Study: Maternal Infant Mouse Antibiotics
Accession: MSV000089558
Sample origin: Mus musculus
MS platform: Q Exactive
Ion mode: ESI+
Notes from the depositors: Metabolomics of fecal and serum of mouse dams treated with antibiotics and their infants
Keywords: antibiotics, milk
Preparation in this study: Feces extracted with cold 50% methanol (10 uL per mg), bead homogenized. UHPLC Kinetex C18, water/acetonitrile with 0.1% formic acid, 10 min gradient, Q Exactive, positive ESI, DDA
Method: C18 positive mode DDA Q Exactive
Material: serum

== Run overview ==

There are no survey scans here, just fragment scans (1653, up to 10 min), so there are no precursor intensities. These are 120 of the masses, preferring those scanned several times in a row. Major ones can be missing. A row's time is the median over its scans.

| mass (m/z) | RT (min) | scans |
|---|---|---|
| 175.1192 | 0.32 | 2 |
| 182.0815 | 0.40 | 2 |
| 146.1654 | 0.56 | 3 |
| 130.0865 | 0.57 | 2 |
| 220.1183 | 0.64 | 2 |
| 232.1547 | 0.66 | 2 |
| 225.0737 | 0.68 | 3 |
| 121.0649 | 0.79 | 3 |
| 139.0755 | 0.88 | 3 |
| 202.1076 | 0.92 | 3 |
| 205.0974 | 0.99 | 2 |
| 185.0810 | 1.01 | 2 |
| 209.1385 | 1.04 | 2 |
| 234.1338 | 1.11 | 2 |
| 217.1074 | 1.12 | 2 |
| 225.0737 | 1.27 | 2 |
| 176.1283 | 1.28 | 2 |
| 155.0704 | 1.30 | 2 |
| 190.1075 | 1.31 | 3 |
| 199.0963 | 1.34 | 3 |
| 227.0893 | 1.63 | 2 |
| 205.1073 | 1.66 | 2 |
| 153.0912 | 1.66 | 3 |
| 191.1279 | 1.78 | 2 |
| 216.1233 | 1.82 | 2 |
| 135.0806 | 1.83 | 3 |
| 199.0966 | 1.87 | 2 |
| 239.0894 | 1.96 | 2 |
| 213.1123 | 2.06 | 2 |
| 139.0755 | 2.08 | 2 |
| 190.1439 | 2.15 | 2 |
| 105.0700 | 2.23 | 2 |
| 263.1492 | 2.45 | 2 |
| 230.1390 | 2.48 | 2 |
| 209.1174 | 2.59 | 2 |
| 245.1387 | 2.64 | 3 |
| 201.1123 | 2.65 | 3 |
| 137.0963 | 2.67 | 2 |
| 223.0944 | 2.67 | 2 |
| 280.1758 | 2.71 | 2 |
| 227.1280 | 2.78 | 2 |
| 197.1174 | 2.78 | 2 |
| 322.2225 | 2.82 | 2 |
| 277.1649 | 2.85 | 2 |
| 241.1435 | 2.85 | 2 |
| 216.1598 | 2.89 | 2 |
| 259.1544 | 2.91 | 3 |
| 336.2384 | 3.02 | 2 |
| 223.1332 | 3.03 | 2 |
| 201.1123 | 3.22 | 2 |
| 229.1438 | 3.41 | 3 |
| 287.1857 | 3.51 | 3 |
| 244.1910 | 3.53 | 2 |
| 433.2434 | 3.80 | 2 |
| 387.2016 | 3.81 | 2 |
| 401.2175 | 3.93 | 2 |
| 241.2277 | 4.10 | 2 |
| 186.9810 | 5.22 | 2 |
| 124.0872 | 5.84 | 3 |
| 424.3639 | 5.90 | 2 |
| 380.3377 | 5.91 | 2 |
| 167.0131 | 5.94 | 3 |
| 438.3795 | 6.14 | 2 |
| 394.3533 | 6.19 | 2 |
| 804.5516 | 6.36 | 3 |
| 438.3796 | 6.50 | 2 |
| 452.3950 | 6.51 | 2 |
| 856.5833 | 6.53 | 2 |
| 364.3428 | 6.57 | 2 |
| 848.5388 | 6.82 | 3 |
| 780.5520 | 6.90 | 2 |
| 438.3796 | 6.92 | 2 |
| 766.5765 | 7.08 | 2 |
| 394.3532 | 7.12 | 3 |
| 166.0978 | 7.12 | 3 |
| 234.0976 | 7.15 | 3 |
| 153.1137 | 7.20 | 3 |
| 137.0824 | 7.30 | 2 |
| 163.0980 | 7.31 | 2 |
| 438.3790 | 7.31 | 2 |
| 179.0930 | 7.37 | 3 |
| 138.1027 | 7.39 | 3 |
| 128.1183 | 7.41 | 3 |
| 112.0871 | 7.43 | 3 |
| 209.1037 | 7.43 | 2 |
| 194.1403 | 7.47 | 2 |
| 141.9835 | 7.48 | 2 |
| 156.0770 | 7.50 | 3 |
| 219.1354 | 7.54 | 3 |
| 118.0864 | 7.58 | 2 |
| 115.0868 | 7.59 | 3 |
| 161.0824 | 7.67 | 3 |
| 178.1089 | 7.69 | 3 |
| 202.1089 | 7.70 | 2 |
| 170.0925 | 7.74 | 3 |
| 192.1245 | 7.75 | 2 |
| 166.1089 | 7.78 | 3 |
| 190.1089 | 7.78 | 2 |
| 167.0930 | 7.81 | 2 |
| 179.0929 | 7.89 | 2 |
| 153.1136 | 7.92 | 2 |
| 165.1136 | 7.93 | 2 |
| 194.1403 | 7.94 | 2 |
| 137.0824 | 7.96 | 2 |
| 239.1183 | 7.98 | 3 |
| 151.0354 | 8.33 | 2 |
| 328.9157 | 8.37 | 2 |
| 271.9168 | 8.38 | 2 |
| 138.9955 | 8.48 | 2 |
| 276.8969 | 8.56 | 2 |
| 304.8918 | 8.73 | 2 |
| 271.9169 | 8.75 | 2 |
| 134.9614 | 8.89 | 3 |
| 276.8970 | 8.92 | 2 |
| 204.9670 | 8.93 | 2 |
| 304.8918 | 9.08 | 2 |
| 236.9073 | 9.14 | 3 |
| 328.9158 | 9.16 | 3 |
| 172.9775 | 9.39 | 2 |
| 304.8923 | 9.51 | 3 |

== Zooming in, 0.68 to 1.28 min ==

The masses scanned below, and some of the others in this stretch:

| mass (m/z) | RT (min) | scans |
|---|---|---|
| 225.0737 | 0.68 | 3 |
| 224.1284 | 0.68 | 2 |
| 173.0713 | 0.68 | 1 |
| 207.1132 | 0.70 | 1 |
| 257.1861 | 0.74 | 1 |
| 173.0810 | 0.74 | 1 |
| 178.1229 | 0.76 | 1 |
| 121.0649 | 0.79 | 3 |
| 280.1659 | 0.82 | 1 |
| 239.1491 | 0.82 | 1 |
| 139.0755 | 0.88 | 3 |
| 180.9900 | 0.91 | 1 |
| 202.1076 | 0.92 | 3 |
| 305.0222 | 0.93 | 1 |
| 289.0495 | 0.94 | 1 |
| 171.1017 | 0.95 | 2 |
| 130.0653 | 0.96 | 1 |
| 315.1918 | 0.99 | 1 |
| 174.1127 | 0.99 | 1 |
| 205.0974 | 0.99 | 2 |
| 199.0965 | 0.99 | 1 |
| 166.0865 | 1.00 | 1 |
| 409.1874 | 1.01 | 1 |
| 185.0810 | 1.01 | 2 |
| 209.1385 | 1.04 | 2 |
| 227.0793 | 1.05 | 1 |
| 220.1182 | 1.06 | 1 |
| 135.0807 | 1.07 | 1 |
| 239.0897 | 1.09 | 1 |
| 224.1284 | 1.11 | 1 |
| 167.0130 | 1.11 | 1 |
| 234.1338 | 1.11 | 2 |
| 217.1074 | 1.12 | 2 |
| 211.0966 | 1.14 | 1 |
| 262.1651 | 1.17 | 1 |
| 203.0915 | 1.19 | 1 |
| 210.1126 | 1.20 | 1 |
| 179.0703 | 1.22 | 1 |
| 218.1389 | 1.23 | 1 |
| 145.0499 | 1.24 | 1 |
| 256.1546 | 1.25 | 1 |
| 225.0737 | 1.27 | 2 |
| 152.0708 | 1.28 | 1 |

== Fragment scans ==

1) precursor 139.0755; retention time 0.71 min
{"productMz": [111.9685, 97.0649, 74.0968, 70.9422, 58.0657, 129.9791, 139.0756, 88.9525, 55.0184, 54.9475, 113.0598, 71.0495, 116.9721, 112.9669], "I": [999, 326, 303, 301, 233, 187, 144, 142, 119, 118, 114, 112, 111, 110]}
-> Tentative composition C8H11O2+. Some main peaks are unassigned, so the spectrum may be mixed.

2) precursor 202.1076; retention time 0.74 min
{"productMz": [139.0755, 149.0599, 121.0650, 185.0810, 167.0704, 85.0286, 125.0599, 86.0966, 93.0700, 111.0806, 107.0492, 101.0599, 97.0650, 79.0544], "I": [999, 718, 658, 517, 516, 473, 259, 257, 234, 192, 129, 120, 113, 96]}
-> Composition C9H16NO4+; not identified further.
Fragment ions:
79.0544 = C6H7+
85.0286 = C4H5O2+
93.0700 = C7H9+
97.0650 = C6H9O+
101.0599 = C5H9O2+
107.0492 = C7H7O+
111.0806 = C7H11O+ (loss of C2H5NO3)
121.0650 = C8H9O+
125.0599 = C7H9O2+ (loss of C2H7NO2)
139.0755 = C8H11O2+ (loss of CH5NO2)
149.0599 = C9H9O2+ (loss of 2 H2O + NH3)
167.0704 = C9H11O3+ (loss of H2O + NH3)
185.0810 = C9H13O4+ (loss of NH3)

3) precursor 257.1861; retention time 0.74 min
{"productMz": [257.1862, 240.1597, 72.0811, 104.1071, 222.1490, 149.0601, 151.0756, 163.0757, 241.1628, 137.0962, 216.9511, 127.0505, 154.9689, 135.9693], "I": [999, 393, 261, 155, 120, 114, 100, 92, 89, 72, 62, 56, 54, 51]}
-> Composition C13H25N2O3+; not identified further.
Fragment ions:
72.0811 = C4H10N+
104.1071 = C5H14NO+
127.0505 = C5H7N2O2+
137.0962 = C9H13O+
222.1490 = C13H20NO2+ (loss of H2O + NH3)
240.1597 = C13H22NO3+ (loss of NH3)
257.1862 = precursor

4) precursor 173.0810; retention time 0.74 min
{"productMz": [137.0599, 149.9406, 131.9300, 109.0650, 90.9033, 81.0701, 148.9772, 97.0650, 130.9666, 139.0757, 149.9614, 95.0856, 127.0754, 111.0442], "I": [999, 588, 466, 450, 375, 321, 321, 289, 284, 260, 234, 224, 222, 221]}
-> Neutral losses: 2 H2O to 137.0599, CH2O2 to 127.0754, CH2O2 + H2O to 109.0650. Small ions: 139.0757 C8H11O2+, 127.0754 C7H11O2+, 111.0442 C6H7O2+, 109.0650 C7H9O+, 97.0650 C6H9O+, 95.0856 C7H11+, 81.0701 C6H9+.

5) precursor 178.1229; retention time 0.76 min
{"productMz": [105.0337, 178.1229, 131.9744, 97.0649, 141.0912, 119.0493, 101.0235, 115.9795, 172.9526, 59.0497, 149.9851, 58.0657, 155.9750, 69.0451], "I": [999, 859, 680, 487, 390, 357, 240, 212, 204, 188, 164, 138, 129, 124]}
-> Tentative composition C11H16NO+.

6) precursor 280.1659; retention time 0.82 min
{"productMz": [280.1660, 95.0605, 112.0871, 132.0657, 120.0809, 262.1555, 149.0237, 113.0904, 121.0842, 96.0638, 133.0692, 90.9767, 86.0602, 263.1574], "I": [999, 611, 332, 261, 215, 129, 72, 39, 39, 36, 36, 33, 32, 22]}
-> Ion C14H22N3O3+, likely [M+H]+ of C14H21N3O3; structure open.
Fragment ions:
86.0602 = C4H8NO+
95.0605 = C5H7N2+
112.0871 = C5H10N3+
120.0809 = C8H10N+
132.0657 = C5H10NO3+
149.0237 = C8H5O3+
262.1555 = C14H20N3O2+ (loss of H2O)
280.1660 = precursor
Chance of each structure for C14H21N3O3 [M+H]+:
O=C(O)CC1(CC(=O)NCCc2cnc[nH]2)CCCC1 15%
not listed 85%

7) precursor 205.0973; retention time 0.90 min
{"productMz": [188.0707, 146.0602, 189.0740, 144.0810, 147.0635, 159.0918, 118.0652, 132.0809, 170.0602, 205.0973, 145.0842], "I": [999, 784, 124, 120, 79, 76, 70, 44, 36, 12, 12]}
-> [M+H]+, C11H12N2O2, OC(=O)C(N)Cc1c[nH]c2ccccc12, Tryptophan [level 2] Ambiguous: O=C(O)CNCc1c[nH]c2ccccc12 fits too.
Fragment ions:
118.0652 = C8H8N+ (loss of C3H5NO2)
132.0809 = C9H10N+ (loss of C2H3NO2)
144.0810 = C10H10N+ (loss of CH3NO2)
146.0602 = C9H8NO+ (loss of C2H5NO)
159.0918 = C10H11N2+ (loss of CH2O2)
170.0602 = C11H8NO+ (loss of H2O + NH3)
188.0707 = C11H10NO2+ (loss of NH3)
205.0973 = precursor

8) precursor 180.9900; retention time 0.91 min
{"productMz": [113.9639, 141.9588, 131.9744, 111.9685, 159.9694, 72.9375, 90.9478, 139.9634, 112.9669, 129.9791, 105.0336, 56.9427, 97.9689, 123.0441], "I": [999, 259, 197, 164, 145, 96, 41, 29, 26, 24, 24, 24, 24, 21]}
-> Likely inorganic or metal-containing ion.

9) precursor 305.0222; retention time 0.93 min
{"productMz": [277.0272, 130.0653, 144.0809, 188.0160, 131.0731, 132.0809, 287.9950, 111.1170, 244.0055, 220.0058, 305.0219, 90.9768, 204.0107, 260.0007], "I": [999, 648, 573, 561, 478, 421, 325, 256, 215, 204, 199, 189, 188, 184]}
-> Likely iron adduct ion: FeC12H13N2O4+.

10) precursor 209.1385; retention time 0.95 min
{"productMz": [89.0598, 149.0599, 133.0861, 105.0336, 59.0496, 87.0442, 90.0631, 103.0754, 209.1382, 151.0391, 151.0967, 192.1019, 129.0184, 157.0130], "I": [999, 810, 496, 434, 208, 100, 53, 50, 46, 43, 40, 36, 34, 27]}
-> Likely COCCOCCOCCOCCO (C9H20O5, [M+H]+). Likely class: Organooxygen compounds.
Fragment ions:
59.0496 = C3H7O+
87.0442 = C4H7O2+
89.0598 = C4H9O2+
103.0754 = C5H11O2+ (*CCOCCOC)
133.0861 = C6H13O3+ (loss of C3H8O2)
151.0967 = C6H15O4+ (*OCCOCCOCCO)
209.1382 = precursor
Chance of each structure for C9H20O5 [M+H]+:
COCCOCCOCCOCCO 74%
not listed 26%

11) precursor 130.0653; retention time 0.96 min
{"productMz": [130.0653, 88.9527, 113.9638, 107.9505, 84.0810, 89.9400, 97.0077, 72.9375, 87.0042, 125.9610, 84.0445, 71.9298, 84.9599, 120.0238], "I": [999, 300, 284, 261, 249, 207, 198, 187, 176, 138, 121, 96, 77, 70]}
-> Tentative composition C9H8N+. Possibly formed in the source. Some main peaks are unassigned, so the spectrum may be mixed.

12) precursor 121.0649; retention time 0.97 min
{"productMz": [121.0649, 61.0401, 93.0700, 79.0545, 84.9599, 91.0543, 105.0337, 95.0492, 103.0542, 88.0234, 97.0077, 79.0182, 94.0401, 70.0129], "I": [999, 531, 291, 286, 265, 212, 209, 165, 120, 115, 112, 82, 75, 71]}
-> Composition C8H9O+; not identified further.
Fragment ions:
79.0182 = C5H3O+ (loss of C3H6)
79.0545 = C6H7+ (loss of C2H2O)
91.0543 = C7H7+ (loss of CH2O)
93.0700 = C7H9+ (loss of CO)
95.0492 = C6H7O+ (loss of C2H2)
103.0542 = C8H7+ (loss of H2O)
105.0337 = C7H5O+ (loss of CH4)
121.0649 = precursor

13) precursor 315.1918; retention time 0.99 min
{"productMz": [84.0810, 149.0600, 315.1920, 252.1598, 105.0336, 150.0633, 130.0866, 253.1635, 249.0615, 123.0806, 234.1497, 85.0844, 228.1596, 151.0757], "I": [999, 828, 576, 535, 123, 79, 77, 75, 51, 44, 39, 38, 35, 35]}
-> Formula only (level 4): C15H26N2O5, [M+H]+.
Fragment ions:
84.0810 = C5H10N+
105.0336 = C7H5O+
123.0806 = C8H11O+
130.0866 = C6H12NO2+
149.0600 = C9H9O2+
252.1598 = C14H22NO3+ (loss of CH5NO2)
315.1920 = precursor

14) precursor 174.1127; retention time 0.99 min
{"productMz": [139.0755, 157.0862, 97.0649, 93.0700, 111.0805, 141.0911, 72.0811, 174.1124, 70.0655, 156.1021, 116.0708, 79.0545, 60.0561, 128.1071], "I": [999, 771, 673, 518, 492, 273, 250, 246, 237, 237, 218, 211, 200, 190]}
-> Composition C8H16NO3+; not identified further.
Fragment ions:
79.0545 = C6H7+
93.0700 = C7H9+
97.0649 = C6H9O+ (loss of C2H7NO2)
111.0805 = C7H11O+ (loss of CH5NO2)
139.0755 = C8H11O2+ (loss of H2O + NH3)
156.1021 = C8H14NO2+ (loss of H2O)
157.0862 = C8H13O3+ (loss of NH3)
174.1124 = precursor

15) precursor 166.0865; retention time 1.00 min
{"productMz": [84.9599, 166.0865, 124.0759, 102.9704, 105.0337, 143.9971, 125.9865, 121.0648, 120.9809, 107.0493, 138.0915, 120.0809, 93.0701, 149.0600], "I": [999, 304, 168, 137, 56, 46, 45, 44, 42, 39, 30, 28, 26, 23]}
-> Composition C9H12NO2+; not identified further. Some main peaks are unassigned, so the spectrum may be mixed.

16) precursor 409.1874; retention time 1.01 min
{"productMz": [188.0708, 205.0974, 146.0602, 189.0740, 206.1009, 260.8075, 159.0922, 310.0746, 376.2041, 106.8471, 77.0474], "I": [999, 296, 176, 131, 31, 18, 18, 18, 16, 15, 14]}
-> Comes out with scan 7, and the two masses fit one molecule, C11H12N2O2, as [M+H]+ there and [2M+H]+ here. So this ion is probably C22H25N4O4+.
Fragment ions:
146.0602 = C9H8NO+
188.0708 = C11H10NO2+
205.0974 = C11H13N2O2+

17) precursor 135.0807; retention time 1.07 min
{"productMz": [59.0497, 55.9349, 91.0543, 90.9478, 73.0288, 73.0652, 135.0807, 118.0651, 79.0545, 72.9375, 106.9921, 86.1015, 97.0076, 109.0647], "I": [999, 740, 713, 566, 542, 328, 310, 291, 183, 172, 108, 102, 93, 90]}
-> Composition C9H11O+; not identified further.

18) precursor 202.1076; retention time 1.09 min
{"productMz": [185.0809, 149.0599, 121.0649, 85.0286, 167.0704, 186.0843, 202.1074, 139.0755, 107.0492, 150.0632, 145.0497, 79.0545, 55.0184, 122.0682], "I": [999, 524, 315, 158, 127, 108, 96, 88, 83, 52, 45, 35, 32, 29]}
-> Composition C9H16NO4+; not identified further.
Fragment ions:
85.0286 = C4H5O2+
107.0492 = C7H7O+
121.0649 = C8H9O+
139.0755 = C8H11O2+ (loss of CH5NO2)
145.0497 = C6H9O4+ (loss of C3H7N)
149.0599 = C9H9O2+ (loss of 2 H2O + NH3)
167.0704 = C9H11O3+ (loss of H2O + NH3)
185.0809 = C9H13O4+ (loss of NH3)
202.1074 = precursor

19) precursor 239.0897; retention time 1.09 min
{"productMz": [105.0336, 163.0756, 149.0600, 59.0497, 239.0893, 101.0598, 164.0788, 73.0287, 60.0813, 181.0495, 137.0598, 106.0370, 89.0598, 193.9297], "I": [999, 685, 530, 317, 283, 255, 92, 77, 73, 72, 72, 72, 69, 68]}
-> Composition C15H12NO2+; not identified further. What was isolated is the M+1 isotope of that ion.

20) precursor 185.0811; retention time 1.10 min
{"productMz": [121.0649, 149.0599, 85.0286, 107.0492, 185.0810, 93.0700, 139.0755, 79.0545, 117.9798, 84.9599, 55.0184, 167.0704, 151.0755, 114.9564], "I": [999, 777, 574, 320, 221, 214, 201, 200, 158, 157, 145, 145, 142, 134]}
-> Composition C9H13O4+; not identified further.
Fragment ions:
55.0184 = C3H3O+
79.0545 = C6H7+
85.0286 = C4H5O2+
93.0700 = C7H9+ (loss of C2H4O4)
107.0492 = C7H7O+ (loss of C2H6O3)
121.0649 = C8H9O+ (loss of CH2O2 + H2O)
139.0755 = C8H11O2+ (loss of CH2O2)
149.0599 = C9H9O2+ (loss of 2 H2O)
167.0704 = C9H11O3+ (loss of H2O)
185.0810 = precursor

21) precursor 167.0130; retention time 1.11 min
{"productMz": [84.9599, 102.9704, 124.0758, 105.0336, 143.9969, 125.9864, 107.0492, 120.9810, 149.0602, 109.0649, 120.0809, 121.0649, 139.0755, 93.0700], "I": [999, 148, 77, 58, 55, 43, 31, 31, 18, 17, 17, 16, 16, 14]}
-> Likely inorganic or metal-containing ion.

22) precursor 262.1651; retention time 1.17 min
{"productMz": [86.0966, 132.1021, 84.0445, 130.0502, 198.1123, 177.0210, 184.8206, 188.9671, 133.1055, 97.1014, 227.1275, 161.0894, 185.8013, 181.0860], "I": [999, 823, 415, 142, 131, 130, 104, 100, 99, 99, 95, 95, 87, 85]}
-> Ion C12H24NO5+, likely [M+H]+ of C12H23NO5; structure open. Likely class: Carboxylic acids and derivatives.
Fragment ions:
84.0445 = C4H6NO+
86.0966 = C5H12N+
97.1014 = C7H13+
130.0502 = C5H8NO3+
132.1021 = C6H14NO2+
181.0860 = C10H13O3+
198.1123 = C10H16NO3+
227.1275 = C12H19O4+ (loss of H2O + NH3)

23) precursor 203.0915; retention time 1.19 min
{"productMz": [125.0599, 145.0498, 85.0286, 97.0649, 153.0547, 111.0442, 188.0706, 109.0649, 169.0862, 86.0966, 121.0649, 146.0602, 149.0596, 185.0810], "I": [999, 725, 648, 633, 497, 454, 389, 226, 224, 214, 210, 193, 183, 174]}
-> Precursor ion composition C9H15O5+; no structure assigned.
Fragment ions:
85.0286 = C4H5O2+
97.0649 = C6H9O+
109.0649 = C7H9O+ (loss of C2H6O4)
111.0442 = C6H7O2+ (loss of C3H8O3)
121.0649 = C8H9O+
125.0599 = C7H9O2+ (loss of C2H6O3)
145.0498 = C6H9O4+ (loss of C3H6O)
149.0596 = C9H9O2+ (loss of 3 H2O)
153.0547 = C8H9O3+
185.0810 = C9H13O4+ (loss of H2O)

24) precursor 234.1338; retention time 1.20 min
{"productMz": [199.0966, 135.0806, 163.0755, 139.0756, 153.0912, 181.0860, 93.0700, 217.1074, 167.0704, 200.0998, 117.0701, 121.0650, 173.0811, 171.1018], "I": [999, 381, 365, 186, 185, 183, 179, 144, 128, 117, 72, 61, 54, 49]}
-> Composition C10H20NO5+; not identified further.
Fragment ions:
93.0700 = C7H9+
117.0701 = C9H9+
121.0650 = C8H9O+
135.0806 = C9H11O+
139.0756 = C8H11O2+
153.0912 = C9H13O2+
163.0755 = C10H11O2+
167.0704 = C9H11O3+
171.1018 = C9H15O3+ (loss of CH5NO2)
173.0811 = C8H13O4+ (loss of C2H7NO)
181.0860 = C10H13O3+ (loss of 2 H2O + NH3)
199.0966 = C10H15O4+ (loss of H2O + NH3)
217.1074 = C10H17O5+ (loss of NH3)

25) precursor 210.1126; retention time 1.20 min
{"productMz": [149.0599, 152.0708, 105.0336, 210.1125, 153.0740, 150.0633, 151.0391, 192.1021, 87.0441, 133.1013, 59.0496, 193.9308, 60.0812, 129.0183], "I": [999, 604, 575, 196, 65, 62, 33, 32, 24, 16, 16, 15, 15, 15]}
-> Composition C11H16NO3+; not identified further.
Fragment ions:
105.0336 = C7H5O+
149.0599 = C9H9O2+ (loss of C2H7NO)
152.0708 = C8H10NO2+ (loss of C3H6O)
210.1125 = precursor
Chance of each structure for C11H15NO3 [M+H]+:
N,N-bis(2-hydroxyethyl)benzamide, O=C(c1ccccc1)N(CCO)CCO 22%
not listed 78%

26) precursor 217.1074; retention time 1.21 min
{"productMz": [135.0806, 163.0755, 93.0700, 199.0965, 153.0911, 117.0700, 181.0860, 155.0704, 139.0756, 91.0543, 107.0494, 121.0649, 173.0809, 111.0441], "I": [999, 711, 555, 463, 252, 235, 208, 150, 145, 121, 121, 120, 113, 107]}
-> Ion C10H17O5+, likely [M+H]+ of C10H16O5; structure open.
Fragment ions:
91.0543 = C7H7+
93.0700 = C7H9+
107.0494 = C7H7O+
111.0441 = C6H7O2+
117.0700 = C9H9+
121.0649 = C8H9O+
135.0806 = C9H11O+
139.0756 = C8H11O2+ (loss of C2H6O3)
153.0911 = C9H13O2+ (loss of CH2O2 + H2O)
155.0704 = C8H11O3+ (loss of C2H6O2)
163.0755 = C10H11O2+ (loss of 3 H2O)
173.0809 = C8H13O4+ (loss of C2H4O)
181.0860 = C10H13O3+ (loss of 2 H2O)
199.0965 = C10H15O4+ (loss of H2O)

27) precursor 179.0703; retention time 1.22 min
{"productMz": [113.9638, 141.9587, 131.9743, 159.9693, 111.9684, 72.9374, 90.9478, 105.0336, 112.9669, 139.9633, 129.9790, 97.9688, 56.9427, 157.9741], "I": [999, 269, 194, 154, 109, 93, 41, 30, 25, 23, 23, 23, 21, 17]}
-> Likely inorganic or metal-containing ion.

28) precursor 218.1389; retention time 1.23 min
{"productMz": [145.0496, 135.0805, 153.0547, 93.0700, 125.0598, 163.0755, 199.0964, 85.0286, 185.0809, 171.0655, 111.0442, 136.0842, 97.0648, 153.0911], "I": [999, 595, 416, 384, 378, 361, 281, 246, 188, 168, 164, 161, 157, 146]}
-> Ion C10H20NO4+, likely [M+NH4]+ of C10H16O4; structure open.
Fragment ions:
85.0286 = C4H5O2+
93.0700 = C7H9+
97.0648 = C6H9O+
111.0442 = C6H7O2+
125.0598 = C7H9O2+
135.0805 = C9H11O+
145.0496 = C6H9O4+ (loss of C4H11N)
153.0911 = C9H13O2+

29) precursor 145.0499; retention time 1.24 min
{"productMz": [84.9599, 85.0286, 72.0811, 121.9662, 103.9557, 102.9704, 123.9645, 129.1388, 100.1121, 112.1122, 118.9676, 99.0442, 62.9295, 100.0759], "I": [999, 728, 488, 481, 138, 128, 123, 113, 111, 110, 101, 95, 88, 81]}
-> Tentative composition C6H9O4+. Some main peaks are unassigned, so the spectrum may be mixed.

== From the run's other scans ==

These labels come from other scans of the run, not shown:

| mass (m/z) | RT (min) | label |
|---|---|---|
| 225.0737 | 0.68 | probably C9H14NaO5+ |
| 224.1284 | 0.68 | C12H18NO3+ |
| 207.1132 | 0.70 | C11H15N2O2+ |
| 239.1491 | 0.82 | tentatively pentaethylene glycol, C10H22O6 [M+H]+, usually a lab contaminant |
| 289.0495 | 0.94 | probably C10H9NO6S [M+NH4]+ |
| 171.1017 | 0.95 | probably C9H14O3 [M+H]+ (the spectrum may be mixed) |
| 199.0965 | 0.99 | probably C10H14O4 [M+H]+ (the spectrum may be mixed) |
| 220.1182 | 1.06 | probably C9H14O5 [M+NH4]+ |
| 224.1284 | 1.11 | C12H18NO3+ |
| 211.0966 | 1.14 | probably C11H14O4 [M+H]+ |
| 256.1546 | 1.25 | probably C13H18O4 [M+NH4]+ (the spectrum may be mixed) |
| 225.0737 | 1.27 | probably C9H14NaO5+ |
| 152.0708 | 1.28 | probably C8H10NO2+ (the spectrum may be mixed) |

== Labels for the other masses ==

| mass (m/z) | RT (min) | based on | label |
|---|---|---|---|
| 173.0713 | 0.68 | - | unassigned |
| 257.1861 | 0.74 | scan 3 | C13H25N2O3+ |
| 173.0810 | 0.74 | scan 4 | unassigned |
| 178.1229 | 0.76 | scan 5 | tentatively C11H16NO+ |
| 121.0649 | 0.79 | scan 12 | C8H9O+ |
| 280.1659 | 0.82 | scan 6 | probably C14H21N3O3 [M+H]+ |
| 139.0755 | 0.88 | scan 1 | tentatively C8H11O2+ (the spectrum may be mixed) |
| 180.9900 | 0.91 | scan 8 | probably an inorganic or metal-containing ion |
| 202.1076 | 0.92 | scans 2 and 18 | C9H16NO4+ |
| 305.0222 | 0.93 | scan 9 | probably an iron adduct ion |
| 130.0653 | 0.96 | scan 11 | tentatively C9H8N+ (the spectrum may be mixed) |
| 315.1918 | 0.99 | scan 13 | probably C15H26N2O5 [M+H]+ |
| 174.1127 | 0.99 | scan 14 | C8H16NO3+ |
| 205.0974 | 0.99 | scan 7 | putatively Tryptophan or an isomer, C11H12N2O2 [M+H]+ |
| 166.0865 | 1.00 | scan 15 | probably C9H12NO2+ (the spectrum may be mixed) |
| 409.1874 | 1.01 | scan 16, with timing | probably [2M+H]+ of the molecule that gives 205.0974 (putatively Tryptophan or an isomer) |
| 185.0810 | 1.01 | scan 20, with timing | probably [M+H-H2O]+ of the molecule that gives 220.1182 (C9H14O5) |
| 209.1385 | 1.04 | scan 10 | likely COCCOCCOCCOCCO, C9H20O5 [M+H]+, usually a lab contaminant |
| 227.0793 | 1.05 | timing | probably [M+Na]+ of the molecule that gives 205.0974 (putatively Tryptophan or an isomer) |
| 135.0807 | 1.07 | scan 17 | probably C9H11O+ |
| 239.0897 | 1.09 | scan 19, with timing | probably [M+Na]+ of the molecule that gives 217.1074 (C10H16O5) |
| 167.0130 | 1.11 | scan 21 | probably an inorganic or metal-containing ion |
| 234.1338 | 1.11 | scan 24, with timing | probably [M+NH4]+ of the molecule that gives 217.1074 (C10H16O5) |
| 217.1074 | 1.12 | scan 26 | probably C10H16O5 [M+H]+ |
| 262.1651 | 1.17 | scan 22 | probably C12H23NO5 [M+H]+ |
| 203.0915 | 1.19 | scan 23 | C9H15O5+ |
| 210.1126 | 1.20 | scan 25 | C11H16NO3+ |
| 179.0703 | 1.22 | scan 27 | probably an inorganic or metal-containing ion |
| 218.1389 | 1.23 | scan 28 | probably C10H16O4 [M+NH4]+ |
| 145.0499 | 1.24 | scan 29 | tentatively C6H9O4+ (the spectrum may be mixed) |

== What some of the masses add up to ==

- At 0.99 min, 3 masses probably come from one molecule, putatively Tryptophan or an isomer (C11H12N2O2): 205.0974 [M+H]+, 227.0793 [M+Na]+ and 409.1874 [2M+H]+.
- At 1.06 min, 2 masses probably come from one molecule, C9H14O5: 220.1182 [M+NH4]+ and 185.0810 [M+H-H2O]+.
- At 1.12 min, 3 masses probably come from one molecule, C10H16O5: 217.1074 [M+H]+, 239.0897 [M+Na]+ and 234.1338 [M+NH4]+.